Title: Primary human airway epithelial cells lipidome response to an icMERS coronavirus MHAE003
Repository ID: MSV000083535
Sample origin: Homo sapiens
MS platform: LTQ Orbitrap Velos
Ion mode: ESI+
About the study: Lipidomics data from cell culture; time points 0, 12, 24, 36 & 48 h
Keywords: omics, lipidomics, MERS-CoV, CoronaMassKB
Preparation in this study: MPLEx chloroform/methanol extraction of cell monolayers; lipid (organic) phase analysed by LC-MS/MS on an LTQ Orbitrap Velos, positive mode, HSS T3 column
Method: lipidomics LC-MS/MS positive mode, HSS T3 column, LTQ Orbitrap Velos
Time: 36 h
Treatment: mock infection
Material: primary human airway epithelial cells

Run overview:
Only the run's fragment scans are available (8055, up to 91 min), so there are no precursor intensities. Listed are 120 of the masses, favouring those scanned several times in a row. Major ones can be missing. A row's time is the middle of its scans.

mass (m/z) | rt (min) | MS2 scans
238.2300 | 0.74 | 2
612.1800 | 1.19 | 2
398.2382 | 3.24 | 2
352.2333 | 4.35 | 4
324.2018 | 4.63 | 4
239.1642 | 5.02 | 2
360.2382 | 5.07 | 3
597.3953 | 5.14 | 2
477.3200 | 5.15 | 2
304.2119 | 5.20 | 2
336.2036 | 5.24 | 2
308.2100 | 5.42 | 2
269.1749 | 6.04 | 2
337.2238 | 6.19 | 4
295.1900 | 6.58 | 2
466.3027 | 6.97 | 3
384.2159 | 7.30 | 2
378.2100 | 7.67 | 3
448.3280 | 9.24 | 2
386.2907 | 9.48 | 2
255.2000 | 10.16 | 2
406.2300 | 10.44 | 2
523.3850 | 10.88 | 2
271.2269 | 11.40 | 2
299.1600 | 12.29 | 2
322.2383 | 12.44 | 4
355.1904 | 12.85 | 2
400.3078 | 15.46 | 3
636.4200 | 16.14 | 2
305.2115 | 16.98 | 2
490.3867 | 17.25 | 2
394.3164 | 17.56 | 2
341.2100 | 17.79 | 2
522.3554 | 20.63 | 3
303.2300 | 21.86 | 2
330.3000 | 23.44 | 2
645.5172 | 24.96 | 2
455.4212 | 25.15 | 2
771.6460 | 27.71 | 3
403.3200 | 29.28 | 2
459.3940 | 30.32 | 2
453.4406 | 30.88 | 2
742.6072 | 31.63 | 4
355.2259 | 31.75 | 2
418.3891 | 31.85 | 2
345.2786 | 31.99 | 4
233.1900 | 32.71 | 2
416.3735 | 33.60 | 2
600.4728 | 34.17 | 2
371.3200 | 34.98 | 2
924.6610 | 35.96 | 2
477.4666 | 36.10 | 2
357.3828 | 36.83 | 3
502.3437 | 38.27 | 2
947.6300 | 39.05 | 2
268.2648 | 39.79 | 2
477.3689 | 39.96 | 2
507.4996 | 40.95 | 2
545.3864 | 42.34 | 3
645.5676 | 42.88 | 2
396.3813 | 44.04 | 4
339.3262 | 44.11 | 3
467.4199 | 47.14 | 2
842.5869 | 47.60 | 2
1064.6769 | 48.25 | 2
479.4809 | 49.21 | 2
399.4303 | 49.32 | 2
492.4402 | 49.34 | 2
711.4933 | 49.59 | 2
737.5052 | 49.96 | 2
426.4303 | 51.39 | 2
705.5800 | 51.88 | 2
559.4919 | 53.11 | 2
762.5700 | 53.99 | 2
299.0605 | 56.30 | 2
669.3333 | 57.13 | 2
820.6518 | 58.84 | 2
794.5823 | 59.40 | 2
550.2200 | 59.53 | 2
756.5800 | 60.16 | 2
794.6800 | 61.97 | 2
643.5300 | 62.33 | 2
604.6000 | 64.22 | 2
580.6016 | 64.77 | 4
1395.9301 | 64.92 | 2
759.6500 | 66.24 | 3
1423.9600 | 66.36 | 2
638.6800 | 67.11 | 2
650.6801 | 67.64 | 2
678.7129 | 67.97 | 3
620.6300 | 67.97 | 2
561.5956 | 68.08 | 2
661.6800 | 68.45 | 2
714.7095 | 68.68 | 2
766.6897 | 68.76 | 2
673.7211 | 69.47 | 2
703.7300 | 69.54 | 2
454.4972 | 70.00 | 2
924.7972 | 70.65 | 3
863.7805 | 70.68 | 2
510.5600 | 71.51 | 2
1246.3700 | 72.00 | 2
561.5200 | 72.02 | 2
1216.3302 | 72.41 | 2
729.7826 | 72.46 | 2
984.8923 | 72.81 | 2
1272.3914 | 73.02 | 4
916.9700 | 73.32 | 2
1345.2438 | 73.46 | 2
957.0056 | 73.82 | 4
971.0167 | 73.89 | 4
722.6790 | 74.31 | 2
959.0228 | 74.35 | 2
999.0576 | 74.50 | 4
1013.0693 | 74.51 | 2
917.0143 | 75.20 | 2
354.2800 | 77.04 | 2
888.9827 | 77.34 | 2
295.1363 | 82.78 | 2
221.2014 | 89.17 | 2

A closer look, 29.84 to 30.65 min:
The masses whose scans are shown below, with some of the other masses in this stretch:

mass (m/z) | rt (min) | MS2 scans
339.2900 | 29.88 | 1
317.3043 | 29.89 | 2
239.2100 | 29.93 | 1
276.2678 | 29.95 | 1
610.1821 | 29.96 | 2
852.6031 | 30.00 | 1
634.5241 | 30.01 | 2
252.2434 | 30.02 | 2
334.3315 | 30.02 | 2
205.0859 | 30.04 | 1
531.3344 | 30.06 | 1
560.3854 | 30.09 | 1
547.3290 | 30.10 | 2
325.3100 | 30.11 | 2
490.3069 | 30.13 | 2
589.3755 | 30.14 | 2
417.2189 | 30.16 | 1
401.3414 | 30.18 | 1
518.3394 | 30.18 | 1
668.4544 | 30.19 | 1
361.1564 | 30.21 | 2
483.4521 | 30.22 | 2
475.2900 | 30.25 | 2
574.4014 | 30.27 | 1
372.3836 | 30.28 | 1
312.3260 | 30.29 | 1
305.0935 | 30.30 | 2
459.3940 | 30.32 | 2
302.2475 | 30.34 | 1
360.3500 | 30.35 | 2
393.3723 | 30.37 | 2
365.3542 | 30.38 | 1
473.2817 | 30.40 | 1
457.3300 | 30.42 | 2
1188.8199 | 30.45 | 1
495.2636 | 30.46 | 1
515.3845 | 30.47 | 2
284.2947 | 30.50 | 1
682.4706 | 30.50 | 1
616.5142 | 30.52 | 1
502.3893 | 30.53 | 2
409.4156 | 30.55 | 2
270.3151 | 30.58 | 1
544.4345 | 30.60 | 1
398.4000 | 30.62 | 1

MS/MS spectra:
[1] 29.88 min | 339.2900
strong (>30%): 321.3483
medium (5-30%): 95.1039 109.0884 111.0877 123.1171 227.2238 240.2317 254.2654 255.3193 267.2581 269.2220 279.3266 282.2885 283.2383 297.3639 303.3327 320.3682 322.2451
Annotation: Best ion formula, uncertain: C21H39O3+. This scan alone may not settle the call. Some main peaks are unassigned, so the spectrum may be mixed.

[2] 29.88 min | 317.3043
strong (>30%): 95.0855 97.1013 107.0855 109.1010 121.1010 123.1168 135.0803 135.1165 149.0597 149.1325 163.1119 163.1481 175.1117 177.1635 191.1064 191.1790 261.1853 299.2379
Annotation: Best ion formula, uncertain: C19H41O3+. This scan alone may not settle the call.

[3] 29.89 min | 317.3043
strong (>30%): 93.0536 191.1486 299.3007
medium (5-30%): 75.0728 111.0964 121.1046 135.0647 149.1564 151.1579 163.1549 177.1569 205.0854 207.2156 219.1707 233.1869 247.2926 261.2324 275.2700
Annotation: Best ion formula, uncertain: C19H41O3+. Some main peaks are unassigned, so the spectrum may be mixed.

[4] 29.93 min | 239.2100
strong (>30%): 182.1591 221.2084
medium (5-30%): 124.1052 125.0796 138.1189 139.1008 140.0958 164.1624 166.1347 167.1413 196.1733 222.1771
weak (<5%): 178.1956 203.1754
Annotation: Best ion formula, uncertain: C14H27N2O+. This scan alone may not settle the call. Some main peaks are unassigned, so the spectrum may be mixed.

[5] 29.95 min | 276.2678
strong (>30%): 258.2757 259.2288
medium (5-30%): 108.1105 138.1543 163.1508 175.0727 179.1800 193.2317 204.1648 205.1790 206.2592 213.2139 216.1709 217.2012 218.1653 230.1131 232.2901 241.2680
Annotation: Best ion formula, uncertain: C19H34N+.

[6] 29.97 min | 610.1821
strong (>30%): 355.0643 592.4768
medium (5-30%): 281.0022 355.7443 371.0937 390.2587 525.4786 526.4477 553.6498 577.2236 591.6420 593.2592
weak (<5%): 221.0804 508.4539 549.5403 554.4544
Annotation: Reads as siloxane background ion. This scan alone may not settle the call. Confidence 0.93.

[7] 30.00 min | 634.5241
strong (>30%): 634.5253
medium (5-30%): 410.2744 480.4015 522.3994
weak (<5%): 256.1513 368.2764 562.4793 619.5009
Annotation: Reads as inorganic or metal-containing ion. This scan alone may not settle the call. Confidence 0.78.

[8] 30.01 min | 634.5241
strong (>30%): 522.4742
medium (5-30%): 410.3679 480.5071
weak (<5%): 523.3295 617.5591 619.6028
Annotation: Reads as inorganic or metal-containing ion. This scan alone may not settle the call. Confidence 0.78.

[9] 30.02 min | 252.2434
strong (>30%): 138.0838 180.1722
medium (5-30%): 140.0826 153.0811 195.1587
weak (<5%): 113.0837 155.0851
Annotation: Composition C15H30N3+; not identified further. This scan alone may not settle the call. Some main peaks are unassigned, so the spectrum may be mixed.

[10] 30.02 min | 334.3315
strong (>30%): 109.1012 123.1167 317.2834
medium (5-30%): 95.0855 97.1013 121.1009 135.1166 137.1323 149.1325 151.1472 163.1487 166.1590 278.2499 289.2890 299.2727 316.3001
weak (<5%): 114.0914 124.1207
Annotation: Fragments with one fitting formula: 123.1167 C9H15+, 121.1009 C9H13+, 109.1012 C8H13+, 97.1013 C7H13+, 95.0855 C7H11+.

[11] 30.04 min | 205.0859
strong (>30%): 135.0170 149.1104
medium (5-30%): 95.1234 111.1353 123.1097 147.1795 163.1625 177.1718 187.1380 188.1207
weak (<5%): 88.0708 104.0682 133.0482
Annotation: Best ion formula, uncertain: C12H13O3+. This scan alone may not settle the call. Some main peaks are unassigned, so the spectrum may be mixed.

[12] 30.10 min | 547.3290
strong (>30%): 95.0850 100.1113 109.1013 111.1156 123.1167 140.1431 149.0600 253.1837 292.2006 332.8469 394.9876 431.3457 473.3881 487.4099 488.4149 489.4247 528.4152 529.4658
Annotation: Fragments with one fitting formula: 140.1431 C9H18N+, 123.1167 C9H15+, 109.1013 C8H13+, 100.1113 C6H14N+, 95.0850 C7H11+.

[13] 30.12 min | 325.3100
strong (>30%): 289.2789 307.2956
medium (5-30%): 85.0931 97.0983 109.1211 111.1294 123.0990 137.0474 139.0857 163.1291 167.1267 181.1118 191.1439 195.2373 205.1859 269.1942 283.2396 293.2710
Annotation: Best ion formula, uncertain: C21H41O2+.

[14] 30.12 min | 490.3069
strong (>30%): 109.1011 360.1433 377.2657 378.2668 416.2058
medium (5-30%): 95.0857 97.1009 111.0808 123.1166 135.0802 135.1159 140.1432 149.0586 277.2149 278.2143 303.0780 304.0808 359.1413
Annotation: Fragments with one fitting formula: 140.1432 C9H18N+, 123.1166 C9H15+, 109.1011 C8H13+, 97.1009 C7H13+, 95.0857 C7H11+.

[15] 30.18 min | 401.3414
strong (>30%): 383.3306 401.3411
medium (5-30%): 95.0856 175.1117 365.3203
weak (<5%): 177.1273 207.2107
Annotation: Composition C27H45O2+; not identified further. Confidence 1.00. Class: Steroids and steroid derivatives.
Annotated peaks: 401.3411 C27H45O2+ (precursor); 383.3306 C27H43O+ (loss of H2O); 365.3203 C27H41+ (loss of 2 H2O); 177.1273 C12H17O+; 175.1117 C12H15O+; 95.0856 C7H11+

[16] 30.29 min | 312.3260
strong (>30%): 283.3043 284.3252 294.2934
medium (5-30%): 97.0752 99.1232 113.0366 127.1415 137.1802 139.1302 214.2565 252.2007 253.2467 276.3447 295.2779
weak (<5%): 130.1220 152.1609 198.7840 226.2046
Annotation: Best ion formula, uncertain: C20H42NO+.

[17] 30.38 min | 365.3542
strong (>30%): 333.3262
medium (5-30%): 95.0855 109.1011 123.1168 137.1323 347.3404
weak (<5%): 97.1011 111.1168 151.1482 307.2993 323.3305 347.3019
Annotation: Formula candidates: C23H45N2O+ 0.60. If right, neutral C23H44N2O, [M+H]+. If C23H45N2O+: assigned product ions: 347.3404 C23H43N2+, 333.3262 C22H41N2+, 323.3305 C22H43O+, 307.2993 C21H39O+, 137.1323 C10H17+, 123.1168 C9H15+, 109.1011 C8H13+, 95.0855 C7H11+.

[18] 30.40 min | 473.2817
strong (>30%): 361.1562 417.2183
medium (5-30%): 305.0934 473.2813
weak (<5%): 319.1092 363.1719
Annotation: Ion C28H42O4P+, likely [M+H]+ of C28H41O4P; structure open. Confidence 0.92. Class: Organic phosphoric acids and derivatives.
Possible structures for C28H41O4P [M+H]+ (probability): 0.49 CC(C)(C)c1cc2c(c(C(C)(C)C)c1)OP(=O)(O)Oc1c-2cc(C(C)(C)C)cc1C(C)(C)C; 0.03 CCCc1cc2c(c(C(C)(C)C)c1)OP(=O)(O)Oc1c(cc(CCC)cc1C(C)(C)C)CC2; 0.48 something else
Annotated peaks: 473.2813 C28H42O4P+ (precursor); 417.2183 C24H34O4P+ (loss of C4H8); 361.1562 C20H26O4P+; 305.0934 C16H18O4P+

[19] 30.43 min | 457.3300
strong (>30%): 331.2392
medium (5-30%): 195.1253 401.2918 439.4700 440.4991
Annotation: Best ion formula, uncertain: C29H45O4+. This scan alone may not settle the call. Some main peaks are unassigned, so the spectrum may be mixed.

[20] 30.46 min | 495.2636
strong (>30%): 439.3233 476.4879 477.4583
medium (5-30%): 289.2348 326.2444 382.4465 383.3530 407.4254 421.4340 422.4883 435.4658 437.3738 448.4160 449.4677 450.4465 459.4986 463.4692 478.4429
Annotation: Elutes with scan 18, and the two masses fit one molecule, C28H41O4P, as [M+H]+ there and [M+Na]+ here. That would make the ion C28H41NaO4P+.

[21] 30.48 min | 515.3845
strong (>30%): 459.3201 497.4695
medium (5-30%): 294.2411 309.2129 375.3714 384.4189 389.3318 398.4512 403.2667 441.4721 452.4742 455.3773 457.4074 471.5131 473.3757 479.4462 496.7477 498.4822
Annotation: Precursor loses C2H2O to 473.3757, C4H8 to 459.3201.

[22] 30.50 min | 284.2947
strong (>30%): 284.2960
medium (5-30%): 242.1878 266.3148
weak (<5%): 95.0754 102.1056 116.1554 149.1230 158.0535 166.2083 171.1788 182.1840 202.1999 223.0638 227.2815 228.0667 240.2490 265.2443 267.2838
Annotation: Best ion formula, uncertain: C18H38NO+.

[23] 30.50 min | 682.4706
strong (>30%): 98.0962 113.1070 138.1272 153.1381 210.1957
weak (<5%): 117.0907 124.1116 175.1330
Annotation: Fragments with one fitting formula: 153.1381 C9H17N2+, 138.1272 C9H16N+, 113.1070 C6H13N2+, 98.0962 C6H12N+.

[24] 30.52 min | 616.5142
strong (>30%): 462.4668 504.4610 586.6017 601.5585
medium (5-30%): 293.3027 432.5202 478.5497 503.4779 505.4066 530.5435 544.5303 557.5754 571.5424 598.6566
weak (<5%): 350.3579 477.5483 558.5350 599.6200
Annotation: Best ion formula, uncertain: C35H70NO7+. Confidence 0.52.
Annotated peaks: 544.5303 C33H70NO4+ (loss of C2O3); 505.4066 C28H57O7+; 504.4610 C29H62NO5+; 462.4668 C31H60NO+

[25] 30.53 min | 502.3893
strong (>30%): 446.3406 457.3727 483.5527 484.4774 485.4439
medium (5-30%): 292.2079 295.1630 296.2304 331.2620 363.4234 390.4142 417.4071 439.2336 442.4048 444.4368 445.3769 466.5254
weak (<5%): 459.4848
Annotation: Best ion formula, uncertain: C31H52NO4+. Some main peaks are unassigned, so the spectrum may be mixed.

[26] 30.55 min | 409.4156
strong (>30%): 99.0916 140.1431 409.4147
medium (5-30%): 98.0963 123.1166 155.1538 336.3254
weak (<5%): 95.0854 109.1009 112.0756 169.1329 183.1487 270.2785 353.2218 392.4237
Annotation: Fragments with one fitting formula: 155.1538 C9H19N2+, 140.1431 C9H18N+, 123.1166 C9H15+, 99.0916 C5H11N2+, 98.0963 C6H12N+. Formula candidates: C26H53N2O+ 0.36.

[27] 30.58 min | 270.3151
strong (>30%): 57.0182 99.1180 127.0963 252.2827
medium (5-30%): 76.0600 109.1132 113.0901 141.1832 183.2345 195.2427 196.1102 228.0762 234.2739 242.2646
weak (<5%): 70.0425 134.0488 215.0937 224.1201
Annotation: Composition C18H40N+; not identified further. Some main peaks are unassigned, so the spectrum may be mixed.

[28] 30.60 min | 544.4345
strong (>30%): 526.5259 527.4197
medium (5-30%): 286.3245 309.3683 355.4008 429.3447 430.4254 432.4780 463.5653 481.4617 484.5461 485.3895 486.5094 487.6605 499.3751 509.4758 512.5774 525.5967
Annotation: Best ion formula, uncertain: C34H58NO4+. This scan alone may not settle the call. Some main peaks are unassigned, so the spectrum may be mixed.

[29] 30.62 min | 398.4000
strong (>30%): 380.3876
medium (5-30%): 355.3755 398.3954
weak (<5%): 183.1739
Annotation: Formula C25H51NO2 ([M+H]+), rings plus double bonds: 1. No structure assigned.
Annotated peaks: 398.3954 C25H52NO2+ (precursor); 380.3876 C25H50NO+ (loss of H2O); 183.1739 C12H23O+

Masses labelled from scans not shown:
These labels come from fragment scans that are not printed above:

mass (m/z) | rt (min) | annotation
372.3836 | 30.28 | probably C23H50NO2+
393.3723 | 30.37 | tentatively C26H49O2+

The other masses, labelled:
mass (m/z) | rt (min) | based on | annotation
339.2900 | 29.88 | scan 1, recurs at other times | tentatively C21H39O3+ (the spectrum may be mixed) (perhaps background, or a peak's tail)
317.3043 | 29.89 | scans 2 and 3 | tentatively C19H41O3+
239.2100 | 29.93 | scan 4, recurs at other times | tentatively C14H27N2O+ (the spectrum may be mixed) (perhaps background, or a peak's tail)
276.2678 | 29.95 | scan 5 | tentatively C19H34N+
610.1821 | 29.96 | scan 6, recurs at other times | probably a siloxane background ion (perhaps background, or a peak's tail)
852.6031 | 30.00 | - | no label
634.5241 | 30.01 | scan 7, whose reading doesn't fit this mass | no label
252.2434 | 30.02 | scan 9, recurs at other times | probably C15H30N3+ (the spectrum may be mixed) (perhaps background, or a peak's tail)
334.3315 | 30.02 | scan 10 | no label
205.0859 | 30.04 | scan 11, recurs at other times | tentatively C12H13O3+ (the spectrum may be mixed) (perhaps background, or a peak's tail)
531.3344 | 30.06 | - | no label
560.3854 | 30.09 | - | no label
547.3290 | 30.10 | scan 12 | no label
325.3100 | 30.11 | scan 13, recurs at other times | tentatively C21H41O2+ (perhaps background, or a peak's tail)
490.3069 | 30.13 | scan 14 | no label
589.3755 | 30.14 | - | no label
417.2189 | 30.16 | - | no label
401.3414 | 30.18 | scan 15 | C27H45O2+
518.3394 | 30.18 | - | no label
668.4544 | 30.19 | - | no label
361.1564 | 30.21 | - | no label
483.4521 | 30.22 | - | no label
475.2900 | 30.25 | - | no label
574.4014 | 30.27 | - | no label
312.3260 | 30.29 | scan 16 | tentatively C20H42NO+
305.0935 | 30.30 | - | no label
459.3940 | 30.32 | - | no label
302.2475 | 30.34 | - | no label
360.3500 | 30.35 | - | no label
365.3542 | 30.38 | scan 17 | no label
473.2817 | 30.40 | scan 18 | probably C28H41O4P [M+H]+
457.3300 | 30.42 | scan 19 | tentatively C29H45O4+ (the spectrum may be mixed)
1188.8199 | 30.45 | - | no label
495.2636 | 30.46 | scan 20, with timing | probably [M+Na]+ of the molecule that gives 473.2817 (C28H41O4P)
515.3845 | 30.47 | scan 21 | no label
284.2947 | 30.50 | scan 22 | tentatively C18H38NO+
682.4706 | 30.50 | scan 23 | no label
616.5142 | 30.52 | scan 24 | tentatively C35H70NO7+
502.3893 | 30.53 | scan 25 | tentatively C31H52NO4+ (the spectrum may be mixed)
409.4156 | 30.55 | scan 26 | no label
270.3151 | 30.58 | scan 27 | probably C18H40N+ (the spectrum may be mixed)
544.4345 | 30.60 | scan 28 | tentatively C34H58NO4+ (the spectrum may be mixed)
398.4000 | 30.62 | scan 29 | probably C25H51NO2 [M+H]+

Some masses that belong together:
- At 30.40 min, 2 masses probably come from one molecule, C28H41O4P: 473.2817 [M+H]+ and 495.2636 [M+Na]+.